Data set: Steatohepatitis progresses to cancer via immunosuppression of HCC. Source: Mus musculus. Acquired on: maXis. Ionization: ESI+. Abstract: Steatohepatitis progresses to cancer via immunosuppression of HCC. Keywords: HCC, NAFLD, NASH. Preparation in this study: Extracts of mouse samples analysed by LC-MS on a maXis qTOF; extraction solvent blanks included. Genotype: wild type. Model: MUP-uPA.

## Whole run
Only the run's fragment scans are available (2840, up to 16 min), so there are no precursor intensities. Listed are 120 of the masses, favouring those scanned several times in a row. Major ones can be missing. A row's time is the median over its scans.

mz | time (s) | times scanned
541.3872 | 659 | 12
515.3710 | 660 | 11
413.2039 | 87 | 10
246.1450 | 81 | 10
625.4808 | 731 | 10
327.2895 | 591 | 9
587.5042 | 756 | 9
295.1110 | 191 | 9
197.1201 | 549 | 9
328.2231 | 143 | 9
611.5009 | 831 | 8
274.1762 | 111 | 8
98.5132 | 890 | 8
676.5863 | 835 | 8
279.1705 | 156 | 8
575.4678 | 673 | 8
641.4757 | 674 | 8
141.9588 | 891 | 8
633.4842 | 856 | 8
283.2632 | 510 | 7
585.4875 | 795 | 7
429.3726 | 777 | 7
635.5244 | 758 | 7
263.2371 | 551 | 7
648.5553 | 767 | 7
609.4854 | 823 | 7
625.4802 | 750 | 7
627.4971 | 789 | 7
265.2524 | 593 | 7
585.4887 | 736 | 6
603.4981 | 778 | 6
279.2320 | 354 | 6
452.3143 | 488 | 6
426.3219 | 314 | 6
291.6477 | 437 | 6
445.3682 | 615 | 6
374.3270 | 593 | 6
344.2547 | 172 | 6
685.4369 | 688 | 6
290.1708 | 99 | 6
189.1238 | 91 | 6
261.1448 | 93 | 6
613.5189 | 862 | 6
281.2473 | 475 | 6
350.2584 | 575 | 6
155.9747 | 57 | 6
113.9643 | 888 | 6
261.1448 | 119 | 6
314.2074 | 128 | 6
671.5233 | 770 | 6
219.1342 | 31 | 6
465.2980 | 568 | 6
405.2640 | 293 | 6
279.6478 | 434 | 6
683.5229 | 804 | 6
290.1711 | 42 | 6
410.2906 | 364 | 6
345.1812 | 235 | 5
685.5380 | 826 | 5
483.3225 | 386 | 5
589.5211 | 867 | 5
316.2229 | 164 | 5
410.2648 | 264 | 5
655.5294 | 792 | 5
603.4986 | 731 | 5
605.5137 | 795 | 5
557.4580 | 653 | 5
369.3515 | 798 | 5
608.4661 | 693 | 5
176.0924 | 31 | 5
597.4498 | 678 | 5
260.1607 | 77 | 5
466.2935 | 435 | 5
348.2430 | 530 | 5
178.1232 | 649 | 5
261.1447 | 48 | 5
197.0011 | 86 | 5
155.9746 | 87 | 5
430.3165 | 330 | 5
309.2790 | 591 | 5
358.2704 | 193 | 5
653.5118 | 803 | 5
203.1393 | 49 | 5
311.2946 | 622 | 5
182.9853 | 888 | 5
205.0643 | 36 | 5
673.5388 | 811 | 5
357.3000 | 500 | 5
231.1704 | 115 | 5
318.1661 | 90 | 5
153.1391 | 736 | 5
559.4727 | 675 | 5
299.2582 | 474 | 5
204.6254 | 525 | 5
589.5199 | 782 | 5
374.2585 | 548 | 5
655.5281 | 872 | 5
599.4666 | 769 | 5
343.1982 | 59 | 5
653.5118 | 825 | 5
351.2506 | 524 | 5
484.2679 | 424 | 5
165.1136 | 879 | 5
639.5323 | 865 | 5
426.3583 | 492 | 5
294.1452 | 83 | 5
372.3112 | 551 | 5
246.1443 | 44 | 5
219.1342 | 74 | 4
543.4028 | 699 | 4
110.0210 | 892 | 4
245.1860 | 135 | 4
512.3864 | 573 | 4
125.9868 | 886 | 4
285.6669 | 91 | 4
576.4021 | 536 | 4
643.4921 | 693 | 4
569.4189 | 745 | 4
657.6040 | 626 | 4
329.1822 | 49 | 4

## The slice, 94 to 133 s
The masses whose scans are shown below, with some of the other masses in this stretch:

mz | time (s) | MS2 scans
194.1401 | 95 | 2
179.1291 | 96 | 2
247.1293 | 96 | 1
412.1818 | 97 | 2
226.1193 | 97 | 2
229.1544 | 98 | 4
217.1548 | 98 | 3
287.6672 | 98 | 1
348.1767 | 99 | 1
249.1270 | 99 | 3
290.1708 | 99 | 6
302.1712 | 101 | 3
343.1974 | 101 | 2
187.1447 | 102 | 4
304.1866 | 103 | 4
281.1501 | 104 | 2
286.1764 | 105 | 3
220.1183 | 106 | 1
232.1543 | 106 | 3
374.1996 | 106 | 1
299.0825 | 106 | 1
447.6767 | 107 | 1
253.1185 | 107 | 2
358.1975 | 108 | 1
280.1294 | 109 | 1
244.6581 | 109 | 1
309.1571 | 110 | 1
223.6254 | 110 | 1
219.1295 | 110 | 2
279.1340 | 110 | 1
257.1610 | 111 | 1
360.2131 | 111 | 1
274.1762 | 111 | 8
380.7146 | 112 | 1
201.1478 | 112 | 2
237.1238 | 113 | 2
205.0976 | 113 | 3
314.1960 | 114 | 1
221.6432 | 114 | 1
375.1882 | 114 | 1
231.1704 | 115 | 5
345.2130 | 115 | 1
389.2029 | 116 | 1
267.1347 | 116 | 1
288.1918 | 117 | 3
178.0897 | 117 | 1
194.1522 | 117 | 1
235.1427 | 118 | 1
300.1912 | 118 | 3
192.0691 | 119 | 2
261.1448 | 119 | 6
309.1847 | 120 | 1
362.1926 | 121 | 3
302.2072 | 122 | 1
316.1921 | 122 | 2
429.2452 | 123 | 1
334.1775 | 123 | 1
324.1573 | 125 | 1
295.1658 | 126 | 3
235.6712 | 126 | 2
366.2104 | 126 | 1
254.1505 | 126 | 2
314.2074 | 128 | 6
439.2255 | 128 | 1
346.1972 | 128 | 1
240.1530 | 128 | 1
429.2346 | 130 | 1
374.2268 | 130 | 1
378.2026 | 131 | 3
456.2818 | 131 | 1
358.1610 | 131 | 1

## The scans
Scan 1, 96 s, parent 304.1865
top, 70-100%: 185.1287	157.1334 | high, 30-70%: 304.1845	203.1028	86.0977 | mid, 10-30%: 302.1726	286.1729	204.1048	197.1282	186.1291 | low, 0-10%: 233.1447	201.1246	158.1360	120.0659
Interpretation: Tentative composition C13H26N3O5+. This scan alone may not settle the call.
Candidates for C13H25N3O5 [M+H]+, with the chance of each:
Ala-Leu-Thr, CC(C)CC(NC(=O)C(C)N)C(=O)NC(C(=O)O)C(C)O: 0.10
Ala-Ile-Thr, CCC(C)C(NC(=O)C(C)N)C(=O)NC(C(=O)O)C(C)O: 0.05
something else: 0.85
Peaks:
86.0977 = C5H12N+
120.0659 = C4H10NO3+
157.1334 = C8H17N2O+
185.1287 = C9H17N2O2+
197.1282 = C10H17N2O2+
201.1246 = C9H17N2O3+
203.1028 = C8H15N2O4+
304.1845 = C13H26N3O5+ (precursor)

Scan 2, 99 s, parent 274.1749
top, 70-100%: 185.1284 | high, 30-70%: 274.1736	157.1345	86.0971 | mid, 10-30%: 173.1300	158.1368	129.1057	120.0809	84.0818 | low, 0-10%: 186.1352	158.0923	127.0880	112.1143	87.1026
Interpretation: C12H24N3O4+; most likely C12H23N3O4 as [M+H]+. No structure assigned.
Peaks:
84.0818 = C5H10N+
86.0971 = C5H12N+
120.0809 = C8H10N+
127.0880 = C6H11N2O+
157.1345 = C8H17N2O+
158.0923 = C6H12N3O2+
173.1300 = C8H17N2O2+
185.1284 = C9H17N2O2+

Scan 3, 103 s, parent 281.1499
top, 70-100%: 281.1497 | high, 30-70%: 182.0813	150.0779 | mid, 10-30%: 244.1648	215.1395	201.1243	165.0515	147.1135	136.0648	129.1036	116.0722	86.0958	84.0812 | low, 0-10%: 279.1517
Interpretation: The ion is C14H21N2O4+. This scan alone may not settle the call.

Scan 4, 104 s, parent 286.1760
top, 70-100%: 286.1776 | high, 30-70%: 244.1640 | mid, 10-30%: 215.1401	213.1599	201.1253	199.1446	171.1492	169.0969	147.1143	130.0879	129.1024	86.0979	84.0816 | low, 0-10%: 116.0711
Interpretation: The ion is C13H24N3O4+. This scan alone may not settle the call.

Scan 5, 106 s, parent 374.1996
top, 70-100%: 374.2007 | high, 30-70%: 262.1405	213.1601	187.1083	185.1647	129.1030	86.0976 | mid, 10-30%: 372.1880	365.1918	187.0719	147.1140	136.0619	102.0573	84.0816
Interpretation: By mass alone: 129.1030 C6H13N2O+, 84.0816 C5H10N+.

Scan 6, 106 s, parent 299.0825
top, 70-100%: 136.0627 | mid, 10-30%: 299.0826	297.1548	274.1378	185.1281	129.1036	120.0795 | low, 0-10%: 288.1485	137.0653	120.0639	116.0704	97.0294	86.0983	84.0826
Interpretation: [M+H]+ of C11H14N4O4S; a weak lead is 5'-Methylthioinosine, CSCC1OC(n2cnc3c(=O)[nH]cnc32)C(O)C1O or something close to it. The call may need more than this one scan.
Candidates for C11H14N4O4S [M+H]+, with the chance of each:
5'-Methylthioinosine, CSCC1OC(n2cnc3c(=O)[nH]cnc32)C(O)C1O: 0.43
CSC1OC(Cn2cnc3c(=O)[nH]cnc32)C(O)C1O: 0.04
something else: 0.53
Peaks:
97.0294 = C5H5O2+
116.0704 = C5H10NO2+
136.0627 = C7H8N2O+•
299.0826 = C11H15N4O4S+ (precursor)

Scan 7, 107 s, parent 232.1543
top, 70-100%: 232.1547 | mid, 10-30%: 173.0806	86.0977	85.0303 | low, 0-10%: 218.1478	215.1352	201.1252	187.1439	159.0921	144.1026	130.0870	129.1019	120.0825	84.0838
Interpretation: The ion is C11H22NO4+.

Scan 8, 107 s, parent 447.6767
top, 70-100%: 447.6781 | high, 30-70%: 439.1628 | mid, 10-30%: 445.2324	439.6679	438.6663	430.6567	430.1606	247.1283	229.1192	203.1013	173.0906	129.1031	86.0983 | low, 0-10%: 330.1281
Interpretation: By mass alone: 129.1031 C6H13N2O+.

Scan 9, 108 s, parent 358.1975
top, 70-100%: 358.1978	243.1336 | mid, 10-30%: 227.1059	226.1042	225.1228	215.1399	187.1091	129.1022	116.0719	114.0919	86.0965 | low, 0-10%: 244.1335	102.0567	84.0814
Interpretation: C16H28N3O6+; most likely C16H27N3O6 as [M+H]+. No structure assigned.
Candidates for C16H27N3O6 [M+H]+, with the chance of each:
NCCCCCC(=O)NC(CCC(=O)O)C(=O)N1CCCC1C(=O)O (in silico): 0.17
something else: 0.83
Peaks:
84.0814 = C5H10N+
86.0965 = C5H12N+
114.0919 = C6H12NO+
116.0719 = C5H10NO2+
129.1022 = C6H13N2O+
187.1091 = C8H15N2O3+
215.1399 = C10H19N2O3+
226.1042 = C6H16N3O6+
227.1059 = C13H13N3O+•
243.1336 = C11H19N2O4+
244.1335 = C15H18NO2+
358.1978 = C16H28N3O6+ (precursor)

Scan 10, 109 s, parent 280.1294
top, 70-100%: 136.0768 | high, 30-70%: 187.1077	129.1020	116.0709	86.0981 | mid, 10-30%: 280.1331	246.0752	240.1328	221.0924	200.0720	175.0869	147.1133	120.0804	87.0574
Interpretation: C13H18N3O4+; most likely C13H17N3O4 as [M+H]+. No structure assigned. Class: Carboxylic acids and derivatives.
Peaks:
116.0709 = C5H10NO2+
120.0804 = C8H10N+
129.1020 = C6H13N2O+
136.0768 = C8H10NO+
175.0869 = C10H11N2O+
187.1077 = C8H15N2O3+
200.0720 = C12H10NO2+
221.0924 = C11H13N2O3+
280.1331 = C13H18N3O4+ (precursor)

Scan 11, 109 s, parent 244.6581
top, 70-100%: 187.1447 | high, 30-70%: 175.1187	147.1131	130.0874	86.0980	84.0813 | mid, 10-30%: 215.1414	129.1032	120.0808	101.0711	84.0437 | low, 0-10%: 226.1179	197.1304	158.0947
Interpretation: Unknown.

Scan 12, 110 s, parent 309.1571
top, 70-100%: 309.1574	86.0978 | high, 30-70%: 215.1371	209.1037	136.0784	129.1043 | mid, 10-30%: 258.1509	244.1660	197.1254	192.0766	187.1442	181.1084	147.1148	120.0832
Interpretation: No confident match or formula.

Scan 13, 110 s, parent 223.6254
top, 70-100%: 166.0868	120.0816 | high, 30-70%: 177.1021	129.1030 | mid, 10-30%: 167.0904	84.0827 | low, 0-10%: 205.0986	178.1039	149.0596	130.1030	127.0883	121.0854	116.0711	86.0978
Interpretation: Unknown.

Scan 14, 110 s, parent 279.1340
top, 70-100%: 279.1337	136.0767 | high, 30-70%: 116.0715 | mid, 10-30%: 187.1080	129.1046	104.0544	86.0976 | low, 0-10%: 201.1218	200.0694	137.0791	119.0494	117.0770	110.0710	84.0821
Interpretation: [M+H]+ of C14H18N2O4; a weak lead is tyrosyl-proline, NC(Cc1ccc(O)cc1)C(=O)N1CCCC1C(=O)O or something close to it. Class: Carboxylic acids and derivatives.
Candidates for C14H18N2O4 [M+H]+, with the chance of each:
tyrosyl-proline, NC(Cc1ccc(O)cc1)C(=O)N1CCCC1C(=O)O: 0.45
C=CCC(NC(=O)C(N)Cc1ccc(O)cc1)C(=O)O: 0.04
something else: 0.51
Peaks:
86.0976 = C5H12N+
116.0715 = C5H10NO2+
119.0494 = C8H7O+
136.0767 = C8H10NO+
187.1080 = C8H15N2O3+
279.1337 = C14H19N2O4+ (precursor)

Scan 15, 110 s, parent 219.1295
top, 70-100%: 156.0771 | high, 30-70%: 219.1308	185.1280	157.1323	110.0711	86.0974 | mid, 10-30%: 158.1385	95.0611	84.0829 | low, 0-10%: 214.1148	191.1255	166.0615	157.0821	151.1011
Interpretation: By mass alone: 86.0974 C5H12N+.

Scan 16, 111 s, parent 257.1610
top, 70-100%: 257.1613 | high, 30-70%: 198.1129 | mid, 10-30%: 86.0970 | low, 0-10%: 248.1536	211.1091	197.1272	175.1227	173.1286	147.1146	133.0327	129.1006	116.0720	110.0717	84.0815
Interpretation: C11H21N4O3+; most likely C11H20N4O3 as [M+H]+. No structure assigned. This scan alone may not settle the call.
Candidates for C11H20N4O3 [M+H]+, with the chance of each:
N=C(N)NCCCCC(=O)N1CCCC1C(=O)O (in silico): 0.10
something else: 0.90
Peaks:
84.0815 = C5H10N+
86.0970 = C5H12N+
110.0717 = C5H8N3+
116.0720 = C5H10NO2+
173.1286 = C8H17N2O2+
198.1129 = C10H16NO3+
211.1091 = C10H15N2O3+
257.1613 = C11H21N4O3+ (precursor)

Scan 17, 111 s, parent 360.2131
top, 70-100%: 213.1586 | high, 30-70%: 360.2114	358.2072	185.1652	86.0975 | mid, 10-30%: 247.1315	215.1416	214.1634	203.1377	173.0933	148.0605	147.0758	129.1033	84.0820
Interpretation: By mass alone: 129.1033 C6H13N2O+, 86.0975 C5H12N+.

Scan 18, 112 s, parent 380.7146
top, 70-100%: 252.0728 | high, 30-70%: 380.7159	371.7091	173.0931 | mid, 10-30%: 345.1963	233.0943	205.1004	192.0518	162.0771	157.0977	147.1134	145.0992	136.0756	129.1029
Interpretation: By mass alone: 157.0977 C7H13N2O2+, 147.1134 C6H15N2O2+, 129.1029 C6H13N2O+.

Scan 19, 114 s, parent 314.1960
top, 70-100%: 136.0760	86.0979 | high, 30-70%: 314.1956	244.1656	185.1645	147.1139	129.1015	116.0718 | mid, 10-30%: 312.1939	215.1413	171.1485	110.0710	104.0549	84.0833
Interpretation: Tentative composition C16H28NO5+. The call may need more than this one scan.

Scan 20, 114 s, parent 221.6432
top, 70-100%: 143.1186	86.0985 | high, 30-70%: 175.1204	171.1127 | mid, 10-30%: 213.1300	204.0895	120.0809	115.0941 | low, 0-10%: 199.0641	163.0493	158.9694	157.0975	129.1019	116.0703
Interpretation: Unknown.

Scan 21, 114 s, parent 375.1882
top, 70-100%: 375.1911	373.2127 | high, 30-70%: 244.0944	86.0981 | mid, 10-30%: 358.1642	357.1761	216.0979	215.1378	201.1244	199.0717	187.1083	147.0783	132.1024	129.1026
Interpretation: Tentative composition C15H27N4O7+.
Peaks:
129.1026 = C6H13N2O+
132.1024 = C6H14NO2+
187.1083 = C8H15N2O3+
199.0717 = C8H11N2O4+
201.1244 = C9H17N2O3+
216.0979 = C8H14N3O4+
244.0944 = C9H14N3O5+
357.1761 = C15H25N4O6+
375.1911 = C15H27N4O7+ (precursor)

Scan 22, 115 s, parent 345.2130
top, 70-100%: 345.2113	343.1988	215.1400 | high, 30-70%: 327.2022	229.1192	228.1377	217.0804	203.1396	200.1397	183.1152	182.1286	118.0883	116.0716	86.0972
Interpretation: Ranked ion formulas (unconfirmed): C15H29N4O5+ 0.32. Mass differences fit H2O to 327.2022. By mass alone: 116.0716 C5H10NO2+, 86.0972 C5H12N+.

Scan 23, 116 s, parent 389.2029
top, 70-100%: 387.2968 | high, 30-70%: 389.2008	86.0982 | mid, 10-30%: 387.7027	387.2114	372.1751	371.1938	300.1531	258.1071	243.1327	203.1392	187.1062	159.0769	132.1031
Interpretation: Mass differences fit H2O to 371.1938. By mass alone: 159.0769 C6H11N2O3+, 132.1031 C6H14NO2+.

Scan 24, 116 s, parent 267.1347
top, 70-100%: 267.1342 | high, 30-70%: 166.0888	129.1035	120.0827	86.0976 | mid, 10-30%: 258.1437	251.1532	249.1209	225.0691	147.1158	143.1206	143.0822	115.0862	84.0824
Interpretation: Tentative composition C13H19N2O4+.

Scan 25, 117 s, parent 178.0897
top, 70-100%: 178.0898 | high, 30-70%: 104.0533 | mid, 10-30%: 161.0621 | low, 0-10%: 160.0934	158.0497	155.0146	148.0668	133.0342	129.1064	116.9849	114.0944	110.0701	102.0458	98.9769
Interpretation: The ion is C7H16NO2S+. This scan alone may not settle the call.

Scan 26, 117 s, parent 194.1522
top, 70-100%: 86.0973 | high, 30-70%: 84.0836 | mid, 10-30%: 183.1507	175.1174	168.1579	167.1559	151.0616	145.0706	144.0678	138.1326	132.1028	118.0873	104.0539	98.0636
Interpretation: By mass alone: 132.1028 C6H14NO2+, 118.0873 C5H12NO2+, 86.0973 C5H12N+.

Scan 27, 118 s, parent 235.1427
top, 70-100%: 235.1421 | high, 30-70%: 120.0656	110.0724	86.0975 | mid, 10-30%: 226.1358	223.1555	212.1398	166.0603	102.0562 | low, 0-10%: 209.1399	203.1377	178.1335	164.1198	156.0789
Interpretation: By mass alone: 86.0975 C5H12N+.

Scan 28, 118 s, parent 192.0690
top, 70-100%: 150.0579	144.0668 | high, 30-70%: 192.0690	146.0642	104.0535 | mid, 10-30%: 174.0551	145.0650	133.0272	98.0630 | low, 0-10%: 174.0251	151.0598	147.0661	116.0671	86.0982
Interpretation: Likely N-acetyl-dl-methionine, CSCCC(NC(C)=O)C(=O)O (C7H13NO3S, [M+H]+). Class: Carboxylic acids and derivatives. This scan alone may not settle the call.
Candidates for C7H13NO3S [M+H]+, with the chance of each:
N-acetyl-dl-methionine, CSCCC(NC(C)=O)C(=O)O: 0.85
something else: 0.15
Peaks:
104.0535 = C4H10NS+
144.0668 = C6H10NO3+
146.0642 = C6H12NOS+
150.0579 = C5H12NO2S+
192.0690 = C7H14NO3S+ (precursor)

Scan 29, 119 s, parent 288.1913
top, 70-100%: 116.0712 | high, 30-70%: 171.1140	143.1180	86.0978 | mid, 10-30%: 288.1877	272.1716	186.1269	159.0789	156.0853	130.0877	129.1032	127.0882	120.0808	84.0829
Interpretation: C13H26N3O4+; most likely C13H25N3O4 as [M+H]+. No structure assigned. This scan alone may not settle the call.
Candidates for C13H25N3O4 [M+H]+, with the chance of each:
Gly-Ile-Val, CCC(C)C(NC(=O)CN)C(=O)NC(C(=O)O)C(C)C: 0.15
Gly-Leu-Val, CC(C)CC(NC(=O)CN)C(=O)NC(C(=O)O)C(C)C: 0.06
Leu-Gly-Val, CC(C)CC(N)C(=O)NCC(=O)NC(C(=O)O)C(C)C: 0.04
something else: 0.75
Peaks:
116.0712 = C5H10NO2+
120.0808 = C8H10N+
129.1032 = C6H13N2O+
143.1180 = C7H15N2O+
171.1140 = C8H15N2O2+

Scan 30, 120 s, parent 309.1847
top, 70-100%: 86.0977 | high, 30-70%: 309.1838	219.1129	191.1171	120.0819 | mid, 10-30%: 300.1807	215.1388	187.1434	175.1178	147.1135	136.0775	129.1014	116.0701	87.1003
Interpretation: By mass alone: 147.1135 C6H15N2O2+, 120.0819 C8H10N+.

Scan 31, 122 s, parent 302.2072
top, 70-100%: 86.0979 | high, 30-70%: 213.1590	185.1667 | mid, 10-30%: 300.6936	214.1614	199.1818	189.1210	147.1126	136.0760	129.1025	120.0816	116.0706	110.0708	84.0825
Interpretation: The ion is C14H28N3O4+. This scan alone may not settle the call.

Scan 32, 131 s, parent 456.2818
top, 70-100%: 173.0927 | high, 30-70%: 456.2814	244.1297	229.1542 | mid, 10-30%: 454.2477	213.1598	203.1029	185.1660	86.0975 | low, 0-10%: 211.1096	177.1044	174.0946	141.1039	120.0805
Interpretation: C21H38N5O6+; most likely C21H37N5O6 as [M+H]+. No structure assigned.
Peaks:
86.0975 = C5H12N+
120.0805 = C8H10N+
173.0927 = C7H13N2O3+
185.1660 = C10H21N2O+
203.1029 = C8H15N2O4+
213.1598 = C11H21N2O2+
244.1297 = C10H18N3O4+
456.2814 = C21H38N5O6+ (precursor)

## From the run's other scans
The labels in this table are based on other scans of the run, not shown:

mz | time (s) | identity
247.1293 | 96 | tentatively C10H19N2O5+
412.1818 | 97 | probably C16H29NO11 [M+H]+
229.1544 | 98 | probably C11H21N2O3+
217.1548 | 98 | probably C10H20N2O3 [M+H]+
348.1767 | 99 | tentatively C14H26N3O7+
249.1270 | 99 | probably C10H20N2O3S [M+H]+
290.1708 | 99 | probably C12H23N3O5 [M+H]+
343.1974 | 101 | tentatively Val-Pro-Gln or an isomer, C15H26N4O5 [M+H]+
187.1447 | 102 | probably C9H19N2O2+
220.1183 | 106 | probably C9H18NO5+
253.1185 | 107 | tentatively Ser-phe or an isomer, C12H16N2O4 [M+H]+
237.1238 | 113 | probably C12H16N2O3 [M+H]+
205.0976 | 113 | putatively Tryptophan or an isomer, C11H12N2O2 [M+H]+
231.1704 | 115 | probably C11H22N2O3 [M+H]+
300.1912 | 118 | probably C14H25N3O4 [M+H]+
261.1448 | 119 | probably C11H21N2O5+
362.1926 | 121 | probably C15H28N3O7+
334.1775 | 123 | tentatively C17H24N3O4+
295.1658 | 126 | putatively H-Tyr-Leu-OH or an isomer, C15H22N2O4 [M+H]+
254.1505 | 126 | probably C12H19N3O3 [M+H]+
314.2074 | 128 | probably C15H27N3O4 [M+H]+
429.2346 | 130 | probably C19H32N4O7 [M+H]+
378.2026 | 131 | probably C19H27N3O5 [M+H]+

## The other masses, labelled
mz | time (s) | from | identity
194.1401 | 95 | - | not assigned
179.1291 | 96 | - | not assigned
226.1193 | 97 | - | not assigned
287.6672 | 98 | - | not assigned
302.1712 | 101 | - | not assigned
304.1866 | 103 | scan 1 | tentatively C13H26N3O5+
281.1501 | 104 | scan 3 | probably C14H21N2O4+
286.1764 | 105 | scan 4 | probably C13H24N3O4+
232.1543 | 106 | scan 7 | probably C11H22NO4+
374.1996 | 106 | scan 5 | not assigned
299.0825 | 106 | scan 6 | tentatively 5'-Methylthioinosine or an isomer, C11H14N4O4S [M+H]+
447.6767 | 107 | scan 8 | not assigned
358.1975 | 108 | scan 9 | probably C16H27N3O6 [M+H]+
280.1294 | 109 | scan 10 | probably C13H17N3O4 [M+H]+
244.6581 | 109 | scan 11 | not assigned
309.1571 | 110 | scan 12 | not assigned
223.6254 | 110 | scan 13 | not assigned
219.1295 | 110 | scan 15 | not assigned
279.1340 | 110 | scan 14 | tentatively tyrosyl-proline or an isomer, C14H18N2O4 [M+H]+
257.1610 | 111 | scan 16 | probably C11H20N4O3 [M+H]+
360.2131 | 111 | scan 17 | not assigned
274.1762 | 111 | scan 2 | probably C12H23N3O4 [M+H]+
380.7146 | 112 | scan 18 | not assigned
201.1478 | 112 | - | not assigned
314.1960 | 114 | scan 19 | tentatively C16H28NO5+
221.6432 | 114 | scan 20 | not assigned
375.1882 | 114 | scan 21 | tentatively C15H27N4O7+
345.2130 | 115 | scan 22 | not assigned
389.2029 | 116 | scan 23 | not assigned
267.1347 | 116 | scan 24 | tentatively C13H19N2O4+
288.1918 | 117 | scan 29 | probably C13H25N3O4 [M+H]+
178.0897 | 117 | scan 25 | probably C7H16NO2S+
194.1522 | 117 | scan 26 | not assigned
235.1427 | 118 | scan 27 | not assigned
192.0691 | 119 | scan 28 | likely N-acetyl-dl-methionine, C7H13NO3S [M+H]+
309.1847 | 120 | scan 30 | not assigned
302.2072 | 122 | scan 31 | probably C14H28N3O4+
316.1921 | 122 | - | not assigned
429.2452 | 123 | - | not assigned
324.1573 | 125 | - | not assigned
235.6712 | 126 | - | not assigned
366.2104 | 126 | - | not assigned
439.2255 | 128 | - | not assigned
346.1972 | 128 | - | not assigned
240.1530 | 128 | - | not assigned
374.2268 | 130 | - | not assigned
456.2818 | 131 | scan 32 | probably C21H37N5O6 [M+H]+
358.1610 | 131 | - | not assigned